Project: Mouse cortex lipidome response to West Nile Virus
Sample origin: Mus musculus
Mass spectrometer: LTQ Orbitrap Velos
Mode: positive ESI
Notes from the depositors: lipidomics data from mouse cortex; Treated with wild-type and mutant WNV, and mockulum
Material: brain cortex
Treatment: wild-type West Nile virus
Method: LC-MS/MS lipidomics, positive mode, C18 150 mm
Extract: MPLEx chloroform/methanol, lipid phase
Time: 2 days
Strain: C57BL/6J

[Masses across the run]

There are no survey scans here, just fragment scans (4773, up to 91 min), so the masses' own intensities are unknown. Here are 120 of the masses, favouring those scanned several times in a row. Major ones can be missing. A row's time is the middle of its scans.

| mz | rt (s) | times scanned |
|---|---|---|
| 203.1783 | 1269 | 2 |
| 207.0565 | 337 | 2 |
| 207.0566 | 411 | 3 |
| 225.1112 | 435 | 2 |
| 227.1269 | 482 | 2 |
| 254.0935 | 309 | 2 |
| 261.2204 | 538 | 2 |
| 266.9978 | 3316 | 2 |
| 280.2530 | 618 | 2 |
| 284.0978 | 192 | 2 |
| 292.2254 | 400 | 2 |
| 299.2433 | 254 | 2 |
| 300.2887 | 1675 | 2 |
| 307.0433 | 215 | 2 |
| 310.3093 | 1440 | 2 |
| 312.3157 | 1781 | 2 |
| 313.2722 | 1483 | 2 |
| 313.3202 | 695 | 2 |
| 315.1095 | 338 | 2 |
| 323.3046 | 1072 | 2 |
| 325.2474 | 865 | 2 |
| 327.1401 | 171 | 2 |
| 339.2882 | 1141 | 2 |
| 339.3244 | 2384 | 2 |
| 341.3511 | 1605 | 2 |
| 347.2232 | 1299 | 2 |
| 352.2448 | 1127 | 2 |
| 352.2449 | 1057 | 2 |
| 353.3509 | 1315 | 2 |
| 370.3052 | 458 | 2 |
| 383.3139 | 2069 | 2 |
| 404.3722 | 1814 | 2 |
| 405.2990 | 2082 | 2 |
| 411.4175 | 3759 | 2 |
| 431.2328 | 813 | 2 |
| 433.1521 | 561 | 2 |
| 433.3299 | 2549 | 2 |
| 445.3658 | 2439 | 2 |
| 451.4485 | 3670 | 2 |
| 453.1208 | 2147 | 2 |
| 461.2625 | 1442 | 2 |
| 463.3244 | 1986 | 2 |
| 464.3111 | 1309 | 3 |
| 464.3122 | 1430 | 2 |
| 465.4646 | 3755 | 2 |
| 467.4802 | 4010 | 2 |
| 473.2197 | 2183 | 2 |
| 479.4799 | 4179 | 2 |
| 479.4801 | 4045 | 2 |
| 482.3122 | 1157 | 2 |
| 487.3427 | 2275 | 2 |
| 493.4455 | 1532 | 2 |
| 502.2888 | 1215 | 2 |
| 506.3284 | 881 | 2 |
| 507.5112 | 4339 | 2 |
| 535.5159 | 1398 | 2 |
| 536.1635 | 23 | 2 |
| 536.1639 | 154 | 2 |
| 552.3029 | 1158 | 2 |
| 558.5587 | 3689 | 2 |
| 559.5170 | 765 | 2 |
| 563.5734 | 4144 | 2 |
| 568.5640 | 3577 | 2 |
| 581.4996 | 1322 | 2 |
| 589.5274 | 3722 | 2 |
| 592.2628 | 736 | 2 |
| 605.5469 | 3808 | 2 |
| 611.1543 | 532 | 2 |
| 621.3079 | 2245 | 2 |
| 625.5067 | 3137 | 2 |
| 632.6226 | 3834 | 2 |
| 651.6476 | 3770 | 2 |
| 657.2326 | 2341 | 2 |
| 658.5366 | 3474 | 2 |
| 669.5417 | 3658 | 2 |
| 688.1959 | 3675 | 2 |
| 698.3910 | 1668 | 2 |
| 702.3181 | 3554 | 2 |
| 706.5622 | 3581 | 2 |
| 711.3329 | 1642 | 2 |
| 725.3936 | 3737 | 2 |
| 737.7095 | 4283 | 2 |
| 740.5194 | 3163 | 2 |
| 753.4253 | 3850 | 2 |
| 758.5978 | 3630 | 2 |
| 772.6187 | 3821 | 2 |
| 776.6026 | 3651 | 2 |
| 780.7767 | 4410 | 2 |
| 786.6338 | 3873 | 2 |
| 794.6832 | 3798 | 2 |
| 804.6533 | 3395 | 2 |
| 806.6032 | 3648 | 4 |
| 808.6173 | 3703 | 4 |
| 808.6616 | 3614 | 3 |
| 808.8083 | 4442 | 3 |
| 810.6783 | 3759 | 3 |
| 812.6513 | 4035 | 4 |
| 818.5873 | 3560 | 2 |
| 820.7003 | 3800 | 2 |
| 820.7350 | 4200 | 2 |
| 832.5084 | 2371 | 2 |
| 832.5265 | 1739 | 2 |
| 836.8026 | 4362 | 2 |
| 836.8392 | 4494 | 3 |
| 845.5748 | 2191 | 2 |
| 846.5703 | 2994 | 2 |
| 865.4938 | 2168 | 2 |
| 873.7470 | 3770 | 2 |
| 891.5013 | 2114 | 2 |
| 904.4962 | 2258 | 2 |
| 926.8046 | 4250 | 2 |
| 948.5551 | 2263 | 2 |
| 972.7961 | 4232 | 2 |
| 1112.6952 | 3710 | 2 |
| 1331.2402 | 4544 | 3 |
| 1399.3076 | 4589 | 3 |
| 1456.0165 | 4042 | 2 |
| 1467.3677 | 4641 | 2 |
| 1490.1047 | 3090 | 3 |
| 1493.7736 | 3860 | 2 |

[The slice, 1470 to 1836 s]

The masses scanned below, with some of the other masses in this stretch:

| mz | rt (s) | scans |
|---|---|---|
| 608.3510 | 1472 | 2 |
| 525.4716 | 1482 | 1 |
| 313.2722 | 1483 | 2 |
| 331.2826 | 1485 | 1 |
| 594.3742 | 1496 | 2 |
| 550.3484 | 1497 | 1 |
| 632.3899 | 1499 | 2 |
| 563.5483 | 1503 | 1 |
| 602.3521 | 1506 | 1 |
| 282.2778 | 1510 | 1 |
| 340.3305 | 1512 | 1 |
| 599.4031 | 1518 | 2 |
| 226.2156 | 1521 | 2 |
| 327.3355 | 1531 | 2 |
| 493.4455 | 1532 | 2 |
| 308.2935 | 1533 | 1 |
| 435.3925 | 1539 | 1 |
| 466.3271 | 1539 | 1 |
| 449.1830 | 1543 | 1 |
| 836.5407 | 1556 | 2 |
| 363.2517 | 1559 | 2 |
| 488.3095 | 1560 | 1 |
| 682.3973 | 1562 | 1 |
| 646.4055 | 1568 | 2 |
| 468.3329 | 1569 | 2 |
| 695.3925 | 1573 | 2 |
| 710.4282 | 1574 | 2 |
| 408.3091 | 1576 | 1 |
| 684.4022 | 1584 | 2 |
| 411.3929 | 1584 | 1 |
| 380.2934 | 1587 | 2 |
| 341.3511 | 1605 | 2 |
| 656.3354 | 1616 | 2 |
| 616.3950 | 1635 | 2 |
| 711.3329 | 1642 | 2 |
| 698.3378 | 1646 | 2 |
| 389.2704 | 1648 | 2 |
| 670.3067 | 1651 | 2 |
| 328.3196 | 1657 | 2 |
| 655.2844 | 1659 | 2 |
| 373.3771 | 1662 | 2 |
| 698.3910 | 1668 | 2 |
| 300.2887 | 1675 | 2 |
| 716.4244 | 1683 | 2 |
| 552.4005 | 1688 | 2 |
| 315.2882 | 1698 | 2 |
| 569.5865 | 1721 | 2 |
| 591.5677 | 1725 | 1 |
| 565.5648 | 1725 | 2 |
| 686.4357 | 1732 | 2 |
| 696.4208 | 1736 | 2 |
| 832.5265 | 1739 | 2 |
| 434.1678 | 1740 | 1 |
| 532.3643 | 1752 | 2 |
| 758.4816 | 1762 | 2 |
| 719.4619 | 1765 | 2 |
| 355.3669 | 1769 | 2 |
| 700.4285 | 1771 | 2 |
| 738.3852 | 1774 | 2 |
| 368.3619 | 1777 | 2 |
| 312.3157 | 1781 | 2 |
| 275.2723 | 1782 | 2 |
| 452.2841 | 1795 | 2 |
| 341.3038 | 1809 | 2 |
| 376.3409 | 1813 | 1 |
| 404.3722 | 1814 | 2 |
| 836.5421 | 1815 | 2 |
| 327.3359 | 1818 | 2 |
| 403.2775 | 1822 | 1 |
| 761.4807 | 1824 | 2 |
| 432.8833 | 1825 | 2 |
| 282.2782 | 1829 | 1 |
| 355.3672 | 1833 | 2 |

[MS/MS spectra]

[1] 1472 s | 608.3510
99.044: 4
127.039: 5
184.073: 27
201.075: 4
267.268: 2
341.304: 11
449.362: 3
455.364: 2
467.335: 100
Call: Ion formula probably C29H55NO10P+.
Peaks:
  467.335: C27H47O6+
  341.304: C21H41O3+
  201.075: C9H13O5+
  184.073: C5H15NO4P+
  127.039: C6H7O3+

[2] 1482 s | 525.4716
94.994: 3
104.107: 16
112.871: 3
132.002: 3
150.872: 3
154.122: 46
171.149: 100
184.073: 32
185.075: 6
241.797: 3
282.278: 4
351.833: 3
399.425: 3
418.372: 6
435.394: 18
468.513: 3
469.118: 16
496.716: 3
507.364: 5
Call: Fragments with one fitting formula: 171.149 C9H19N2O+, 104.107 C5H14NO+. Often a marker: 104.107 (choline); isomers are possible. No formula scored well. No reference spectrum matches.

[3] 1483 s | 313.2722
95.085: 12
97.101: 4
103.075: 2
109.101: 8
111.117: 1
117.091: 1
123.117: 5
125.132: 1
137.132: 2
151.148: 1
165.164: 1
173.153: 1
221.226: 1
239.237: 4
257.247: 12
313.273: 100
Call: Composition C19H37O3+; not identified further. Class: Glycerolipids.
Peaks:
  313.273: C19H37O3+ precursor
  257.247: C16H33O2+ (loss of C3H4O)
  239.237: C16H31O+ (loss of C3H6O2)
  221.226: C16H29+ (loss of C3H8O3)
  173.153: C10H21O2+
  165.164: C12H21+
  151.148: C11H19+
  137.132: C10H17+
  125.132: C9H17+
  123.117: C9H15+
  117.091: C6H13O2+
  111.117: C8H15+
  109.101: C8H13+
  103.075: C5H11O2+
  97.101: C7H13+
  95.085: C7H11+

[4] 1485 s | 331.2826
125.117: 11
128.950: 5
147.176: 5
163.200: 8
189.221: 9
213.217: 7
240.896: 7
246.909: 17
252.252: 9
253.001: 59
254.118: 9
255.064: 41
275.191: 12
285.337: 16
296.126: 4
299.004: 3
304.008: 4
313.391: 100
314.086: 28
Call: Ion formula probably C19H39O4+. Another ion of the same compound would help confirm this. Some main peaks are unassigned, so the spectrum may be mixed.

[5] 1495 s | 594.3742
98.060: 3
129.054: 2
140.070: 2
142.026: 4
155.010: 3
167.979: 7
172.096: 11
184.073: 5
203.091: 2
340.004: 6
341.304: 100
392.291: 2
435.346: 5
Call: Tentatively the lipid PE 24:1;O (C29H56NO9P, [M+H]+).
Peaks:
  435.346: C27H47O4+
  341.304: C21H41O3+
  184.073: C5H15NO4P+
  172.096: C8H14NO3+

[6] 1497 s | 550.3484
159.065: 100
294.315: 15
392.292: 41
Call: Tentatively CCCCCCCCCCCCC=COCC(COP(=O)(O)OCCNC(=O)CCCCC)OC(C)=O or a related isomer (C27H52NO8P, [M+H]+). Class: Glycerophospholipids.
Peaks:
  392.292: C20H43NO4P+
  294.315: C20H40N+
  159.065: C7H11O4+

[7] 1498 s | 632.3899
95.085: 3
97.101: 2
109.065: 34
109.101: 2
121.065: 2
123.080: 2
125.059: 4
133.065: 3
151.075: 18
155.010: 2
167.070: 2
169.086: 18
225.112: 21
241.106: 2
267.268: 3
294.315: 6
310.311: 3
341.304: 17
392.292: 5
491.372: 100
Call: Composition C32H59NO9P+; not identified further. Class: Glycerophospholipids.
Peaks:
  491.372: C30H51O5+
  392.292: C20H43NO4P+
  341.304: C21H41O3+
  294.315: C20H40N+
  225.112: C12H17O4+
  169.086: C9H13O3+
  151.075: C9H11O2+
  125.059: C7H9O2+
  109.065: C7H9O+

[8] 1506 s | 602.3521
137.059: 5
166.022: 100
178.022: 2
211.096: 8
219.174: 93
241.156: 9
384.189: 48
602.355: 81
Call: Likely Cn1c(=O)n(Cc2cc(C(C)(C)C)c(O)c(C(C)(C)C)c2)c(=O)n(Cc2cc(C(C)(C)C)c(O)c(C(C)(C)C)c2)c1=O (C34H49N3O5, [M+Na]+). Class: Benzene and substituted derivatives.
Ranked candidates for C34H49N3O5 [M+Na]+:
  Cn1c(=O)n(Cc2cc(C(C)(C)C)c(O)c(C(C)(C)C)c2)c(=O)n(Cc2cc(C(C)(C)C)c(O)c(C(C)(C)C)c2)c1=O 0.77
  other 0.23
Peaks:
  602.355: C34H49N3NaO5+ precursor
  384.189: C19H27N3NaO4+
  241.156: C15H22NaO+
  219.174: C15H23O+ from *Cc1cc(C(C)(C)C)c(O)c(C(C)(C)C)c1
  211.096: C11H15O4+
  166.022: C4H5N3NaO3+
  137.059: C8H9O2+

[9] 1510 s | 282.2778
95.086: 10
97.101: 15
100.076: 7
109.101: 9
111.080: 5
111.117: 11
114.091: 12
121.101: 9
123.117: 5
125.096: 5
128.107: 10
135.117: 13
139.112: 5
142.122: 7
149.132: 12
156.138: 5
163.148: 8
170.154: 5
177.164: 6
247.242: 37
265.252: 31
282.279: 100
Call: Tentatively the lipid FA 18:1 amide (C18H35NO, [M+H]+).
Peaks:
  282.279: C18H36NO+ precursor
  265.252: C18H33O+ (loss of NH3)
  247.242: C18H31+ (loss of H2O + NH3)
  170.154: C10H20NO+
  156.138: C9H18NO+
  149.132: C11H17+
  142.122: C8H16NO+
  139.112: C9H15O+
  135.117: C10H15+
  128.107: C7H14NO+
  125.096: C8H13O+
  123.117: C9H15+
  121.101: C9H13+
  114.091: C6H12NO+
  111.117: C8H15+
  111.080: C7H11O+
  109.101: C8H13+
  100.076: C5H10NO+
  97.101: C7H13+
  95.086: C7H11+

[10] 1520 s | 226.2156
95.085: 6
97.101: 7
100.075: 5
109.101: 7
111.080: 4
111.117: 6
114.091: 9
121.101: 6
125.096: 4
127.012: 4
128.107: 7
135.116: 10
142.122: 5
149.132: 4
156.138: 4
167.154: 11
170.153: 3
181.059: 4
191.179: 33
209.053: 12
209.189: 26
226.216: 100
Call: Tentatively the lipid FA 14:1 amide (C14H27NO, [M+H]+).
Peaks:
  226.216: C14H28NO+ precursor
  209.189: C14H25O+ (loss of NH3)
  191.179: C14H23+ (loss of H2O + NH3)
  170.153: C10H20NO+ (loss of C4H8)
  156.138: C9H18NO+ (loss of C5H10)
  149.132: C11H17+
  142.122: C8H16NO+ (loss of C6H12)
  128.107: C7H14NO+ (loss of C7H14)
  125.096: C8H13O+
  121.101: C9H13+
  114.091: C6H12NO+
  111.117: C8H15+
  111.080: C7H11O+
  109.101: C8H13+
  100.075: C5H10NO+
  97.101: C7H13+
  95.085: C7H11+

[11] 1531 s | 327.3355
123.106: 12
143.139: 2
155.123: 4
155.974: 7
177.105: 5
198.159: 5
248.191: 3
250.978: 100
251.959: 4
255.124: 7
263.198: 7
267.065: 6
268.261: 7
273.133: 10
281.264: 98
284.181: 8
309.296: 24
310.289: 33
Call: Composition C20H43N2O+; not identified further. This scan alone may not settle the call. Some main peaks are unassigned, so the spectrum may be mixed.

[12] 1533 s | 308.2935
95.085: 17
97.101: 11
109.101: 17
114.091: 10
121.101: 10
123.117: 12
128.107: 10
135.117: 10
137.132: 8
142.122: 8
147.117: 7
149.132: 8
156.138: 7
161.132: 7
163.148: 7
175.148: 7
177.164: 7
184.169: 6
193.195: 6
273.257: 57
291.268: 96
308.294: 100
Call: Likely the lipid FA 20:2 amide (C20H37NO, [M+H]+).
Peaks:
  308.294: C20H38NO+ precursor
  291.268: C20H35O+ (loss of NH3)
  273.257: C20H33+ (loss of H2O + NH3)
  193.195: C14H25+
  184.169: C11H22NO+
  177.164: C13H21+
  163.148: C12H19+
  161.132: C12H17+
  156.138: C9H18NO+
  149.132: C11H17+
  147.117: C11H15+
  142.122: C8H16NO+
  137.132: C10H17+
  135.117: C10H15+
  128.107: C7H14NO+
  123.117: C9H15+
  121.101: C9H13+
  114.091: C6H12NO+
  109.101: C8H13+
  97.101: C7H13+
  95.085: C7H11+

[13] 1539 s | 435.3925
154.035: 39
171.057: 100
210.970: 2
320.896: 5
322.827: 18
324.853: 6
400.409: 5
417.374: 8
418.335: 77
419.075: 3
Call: Composition C27H51N2O2+; not identified further. This scan alone may not settle the call. Some main peaks are unassigned, so the spectrum may be mixed.

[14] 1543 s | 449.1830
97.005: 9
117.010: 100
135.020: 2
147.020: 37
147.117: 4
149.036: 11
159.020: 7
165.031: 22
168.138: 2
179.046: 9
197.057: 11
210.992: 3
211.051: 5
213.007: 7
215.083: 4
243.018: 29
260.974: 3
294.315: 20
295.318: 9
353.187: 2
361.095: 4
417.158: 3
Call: Ion formula probably C20H35O7P2+.
Peaks:
  243.018: C6H13O6P2+
  215.083: C10H16O3P+
  213.007: C5H11O5P2+
  211.051: C10H12O3P+
  179.046: C6H12O4P+
  165.031: C5H10O4P+
  159.020: C6H8O3P+
  149.036: C5H10O3P+
  147.020: C5H8O3P+
  97.005: CH6O3P+

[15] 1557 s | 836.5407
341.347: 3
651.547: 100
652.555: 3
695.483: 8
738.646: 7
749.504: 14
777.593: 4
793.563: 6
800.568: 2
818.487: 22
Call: Ion formula probably C46H79NO10P+. This scan alone may not settle the call.
Peaks:
  695.483: C36H72O10P+
  651.547: C40H76O4P+

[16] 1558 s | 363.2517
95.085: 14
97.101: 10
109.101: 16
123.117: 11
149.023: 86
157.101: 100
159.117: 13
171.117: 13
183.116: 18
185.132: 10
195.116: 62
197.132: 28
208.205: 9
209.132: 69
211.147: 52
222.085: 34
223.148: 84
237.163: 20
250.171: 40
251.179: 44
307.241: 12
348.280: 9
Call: Ion C22H35O4+, likely [M+H]+ of C22H34O4; structure open. This scan alone may not settle the call.
Peaks:
  251.179: C19H23+
  250.171: C19H22+•
  197.132: C15H17+
  195.116: C15H15+
  185.132: C14H17+
  183.116: C14H15+
  171.117: C13H15+
  159.117: C12H15+
  157.101: C12H13+
  149.023: C8H5O3+
  123.117: C9H15+
  109.101: C8H13+
  97.101: C7H13+
  95.085: C7H11+

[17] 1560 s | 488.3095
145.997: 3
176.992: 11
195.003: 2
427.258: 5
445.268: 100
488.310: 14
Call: Ion C23H48NNaO6P+, likely [M+Na]+ of C23H48NO6P; structure open. Class: Glycerophospholipids.
Peaks:
  488.310: C23H48NNaO6P+ precursor
  445.268: C21H43NaO6P+ (loss of C2H5N)
  427.258: C21H41NaO5P+ (loss of C2H7NO)
  176.992: C3H7NaO5P+

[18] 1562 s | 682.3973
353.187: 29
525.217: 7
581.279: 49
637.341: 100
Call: Precursor loses C2H7N to 637.341. No formula scored well. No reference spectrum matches.

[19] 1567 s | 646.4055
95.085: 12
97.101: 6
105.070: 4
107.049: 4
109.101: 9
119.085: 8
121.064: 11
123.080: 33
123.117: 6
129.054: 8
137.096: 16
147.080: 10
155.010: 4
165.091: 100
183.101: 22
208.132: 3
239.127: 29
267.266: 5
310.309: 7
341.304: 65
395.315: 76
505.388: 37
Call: Ion formula probably C33H61NO9P+.
Peaks:
  505.388: C31H53O5+
  395.315: C24H43O4+
  341.304: C21H41O3+
  310.309: C20H40NO+
  239.127: C13H19O4+
  183.101: C10H15O3+
  165.091: C10H13O2+
  155.010: C3H8O5P+
  147.080: C10H11O+
  137.096: C9H13O+
  129.054: C6H9O3+
  123.117: C9H15+
  123.080: C8H11O+
  121.064: C8H9O+
  119.085: C9H11+
  109.101: C8H13+
  107.049: C7H7O+
  97.101: C7H13+
  95.085: C7H11+

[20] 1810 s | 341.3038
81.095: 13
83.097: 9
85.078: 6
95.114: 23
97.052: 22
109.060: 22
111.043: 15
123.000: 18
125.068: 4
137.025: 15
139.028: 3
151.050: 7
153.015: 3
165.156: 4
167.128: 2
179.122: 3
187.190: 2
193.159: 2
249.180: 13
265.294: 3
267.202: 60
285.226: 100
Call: Composition C21H41O3+; not identified further. This scan alone may not settle the call. Some main peaks are unassigned, so the spectrum may be mixed.

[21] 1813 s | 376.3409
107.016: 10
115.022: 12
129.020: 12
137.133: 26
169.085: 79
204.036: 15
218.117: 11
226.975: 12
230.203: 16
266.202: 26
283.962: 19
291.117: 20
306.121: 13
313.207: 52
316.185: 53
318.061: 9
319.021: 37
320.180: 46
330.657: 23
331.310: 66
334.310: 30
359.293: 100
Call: Ion formula probably C21H46NO4+. This scan alone may not settle the call.

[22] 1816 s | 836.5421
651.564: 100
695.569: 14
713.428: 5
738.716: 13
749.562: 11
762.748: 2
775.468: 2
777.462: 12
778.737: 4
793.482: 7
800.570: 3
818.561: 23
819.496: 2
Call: Composition C46H79NO10P+; not identified further. Class: Glycerophospholipids. This scan alone may not settle the call.

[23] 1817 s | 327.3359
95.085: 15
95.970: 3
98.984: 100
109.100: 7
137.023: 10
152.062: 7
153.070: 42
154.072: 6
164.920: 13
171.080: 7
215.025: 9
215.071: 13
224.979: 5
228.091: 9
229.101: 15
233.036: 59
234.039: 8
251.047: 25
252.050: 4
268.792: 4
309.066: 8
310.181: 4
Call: Ion formula probably C20H43N2O+. This spectrum alone may not be enough to confirm it.

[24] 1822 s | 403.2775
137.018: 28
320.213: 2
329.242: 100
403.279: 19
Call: Ranked ion formulas (unconfirmed): C22H44O2PS+ 0.14. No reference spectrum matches.

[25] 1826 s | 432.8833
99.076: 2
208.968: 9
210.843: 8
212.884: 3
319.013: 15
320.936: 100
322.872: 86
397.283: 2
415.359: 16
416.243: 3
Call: Likely inorganic or metal-containing ion. This scan alone may not settle the call.

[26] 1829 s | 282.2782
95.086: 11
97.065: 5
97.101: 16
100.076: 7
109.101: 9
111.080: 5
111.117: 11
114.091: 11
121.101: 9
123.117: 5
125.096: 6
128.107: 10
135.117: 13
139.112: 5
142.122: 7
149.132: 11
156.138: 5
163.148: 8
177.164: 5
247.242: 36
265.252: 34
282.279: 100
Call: Tentatively the lipid FA 18:1 amide (C18H35NO, [M+H]+).
Peaks:
  282.279: C18H36NO+ precursor
  265.252: C18H33O+ (loss of NH3)
  247.242: C18H31+ (loss of H2O + NH3)
  156.138: C9H18NO+
  149.132: C11H17+
  142.122: C8H16NO+
  139.112: C9H15O+
  135.117: C10H15+
  128.107: C7H14NO+
  125.096: C8H13O+
  123.117: C9H15+
  121.101: C9H13+
  114.091: C6H12NO+
  111.117: C8H15+
  111.080: C7H11O+
  109.101: C8H13+
  100.076: C5H10NO+
  97.101: C7H13+
  97.065: C6H9O+
  95.086: C7H11+

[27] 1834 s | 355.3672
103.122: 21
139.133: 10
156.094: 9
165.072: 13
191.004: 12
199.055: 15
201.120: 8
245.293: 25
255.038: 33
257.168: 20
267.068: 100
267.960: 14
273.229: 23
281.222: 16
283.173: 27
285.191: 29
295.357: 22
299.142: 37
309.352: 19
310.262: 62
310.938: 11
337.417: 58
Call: Likely siloxane background ion. This scan alone may not settle the call.

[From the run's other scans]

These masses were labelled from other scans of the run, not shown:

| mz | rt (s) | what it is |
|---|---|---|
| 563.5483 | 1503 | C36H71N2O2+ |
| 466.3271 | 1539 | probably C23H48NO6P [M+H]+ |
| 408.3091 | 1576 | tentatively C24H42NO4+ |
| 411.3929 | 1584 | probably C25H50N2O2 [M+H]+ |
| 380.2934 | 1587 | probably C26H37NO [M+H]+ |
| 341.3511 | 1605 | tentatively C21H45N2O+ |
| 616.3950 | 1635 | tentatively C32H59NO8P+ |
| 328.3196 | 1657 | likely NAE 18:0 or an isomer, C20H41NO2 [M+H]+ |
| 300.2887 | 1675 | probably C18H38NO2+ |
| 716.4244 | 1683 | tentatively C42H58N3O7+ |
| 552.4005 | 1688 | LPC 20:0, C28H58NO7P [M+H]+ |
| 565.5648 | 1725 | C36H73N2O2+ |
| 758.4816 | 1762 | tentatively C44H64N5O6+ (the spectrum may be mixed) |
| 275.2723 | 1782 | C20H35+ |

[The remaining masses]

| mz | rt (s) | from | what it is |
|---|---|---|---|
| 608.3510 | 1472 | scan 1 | tentatively C29H55NO10P+ |
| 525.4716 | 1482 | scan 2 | unassigned |
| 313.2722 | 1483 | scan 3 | C19H37O3+ |
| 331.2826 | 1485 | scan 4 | tentatively C19H39O4+ (the spectrum may be mixed) |
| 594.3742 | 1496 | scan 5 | tentatively PE 24:1;O, C29H56NO9P [M+H]+ |
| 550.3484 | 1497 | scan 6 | tentatively CCCCCCCCCCCCC=COCC(COP(=O)(O)OCCNC(=O)CCCCC)OC(C)=O or an isomer, C27H52NO8P [M+H]+ |
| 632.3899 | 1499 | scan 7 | C32H59NO9P+ |
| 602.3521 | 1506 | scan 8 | likely Cn1c(=O)n(Cc2cc(C(C)(C)C)c(O)c(C(C)(C)C)c2)c(=O)n(Cc2cc(C(C)(C)C)c(O)c(C(C)(C)C)c2)c1=O, C34H49N3O5 [M+Na]+, usually a lab contaminant |
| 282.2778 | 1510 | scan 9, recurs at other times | tentatively FA 18:1 amide, C18H35NO [M+H]+, usually a lab contaminant (perhaps background, or a peak's tail) |
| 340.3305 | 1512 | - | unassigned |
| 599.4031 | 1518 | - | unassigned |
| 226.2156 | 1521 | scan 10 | tentatively FA 14:1 amide, C14H27NO [M+H]+ |
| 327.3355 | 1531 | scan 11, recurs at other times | probably C20H43N2O+ (the spectrum may be mixed) (perhaps background, or a peak's tail) |
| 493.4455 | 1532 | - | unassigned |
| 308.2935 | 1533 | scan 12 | likely FA 20:2 amide, C20H37NO [M+H]+ |
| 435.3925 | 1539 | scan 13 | probably C27H51N2O2+ (the spectrum may be mixed) |
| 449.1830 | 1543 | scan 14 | tentatively C20H35O7P2+ |
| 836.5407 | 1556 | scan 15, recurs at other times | tentatively C46H79NO10P+ (perhaps background, or a peak's tail) |
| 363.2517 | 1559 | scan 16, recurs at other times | probably C22H34O4 [M+H]+ (perhaps background, or a peak's tail) |
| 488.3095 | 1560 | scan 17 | probably C23H48NO6P [M+Na]+ |
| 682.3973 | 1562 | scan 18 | unassigned |
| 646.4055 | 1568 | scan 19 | tentatively C33H61NO9P+ |
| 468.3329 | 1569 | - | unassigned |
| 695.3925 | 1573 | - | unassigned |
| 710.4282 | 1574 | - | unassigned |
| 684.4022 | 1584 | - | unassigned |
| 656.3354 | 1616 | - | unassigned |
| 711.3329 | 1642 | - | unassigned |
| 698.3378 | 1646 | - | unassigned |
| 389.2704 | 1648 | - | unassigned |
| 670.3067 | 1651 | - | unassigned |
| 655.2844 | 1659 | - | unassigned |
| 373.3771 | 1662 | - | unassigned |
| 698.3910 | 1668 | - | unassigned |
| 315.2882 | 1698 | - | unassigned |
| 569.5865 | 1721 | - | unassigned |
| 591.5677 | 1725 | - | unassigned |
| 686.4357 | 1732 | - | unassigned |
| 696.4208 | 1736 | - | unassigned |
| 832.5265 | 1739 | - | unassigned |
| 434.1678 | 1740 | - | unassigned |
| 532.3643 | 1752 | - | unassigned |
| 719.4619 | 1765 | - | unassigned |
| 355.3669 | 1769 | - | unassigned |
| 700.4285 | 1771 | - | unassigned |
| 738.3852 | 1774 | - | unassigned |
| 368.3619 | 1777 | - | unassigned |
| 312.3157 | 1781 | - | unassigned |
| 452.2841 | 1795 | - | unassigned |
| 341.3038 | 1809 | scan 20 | probably C21H41O3+ (the spectrum may be mixed) |
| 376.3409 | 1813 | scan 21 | tentatively C21H46NO4+ |
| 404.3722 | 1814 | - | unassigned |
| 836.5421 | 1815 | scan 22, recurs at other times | probably C46H79NO10P+ (perhaps background, or a peak's tail) |
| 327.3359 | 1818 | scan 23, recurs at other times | tentatively C20H43N2O+ (perhaps background, or a peak's tail) |
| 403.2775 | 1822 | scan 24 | unassigned |
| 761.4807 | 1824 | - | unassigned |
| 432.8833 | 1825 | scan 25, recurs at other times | probably an inorganic or metal-containing ion (perhaps background, or a peak's tail) |
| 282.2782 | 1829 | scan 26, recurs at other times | tentatively FA 18:1 amide, C18H35NO [M+H]+, usually a lab contaminant (perhaps background, or a peak's tail) |
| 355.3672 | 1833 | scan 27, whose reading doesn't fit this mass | unassigned |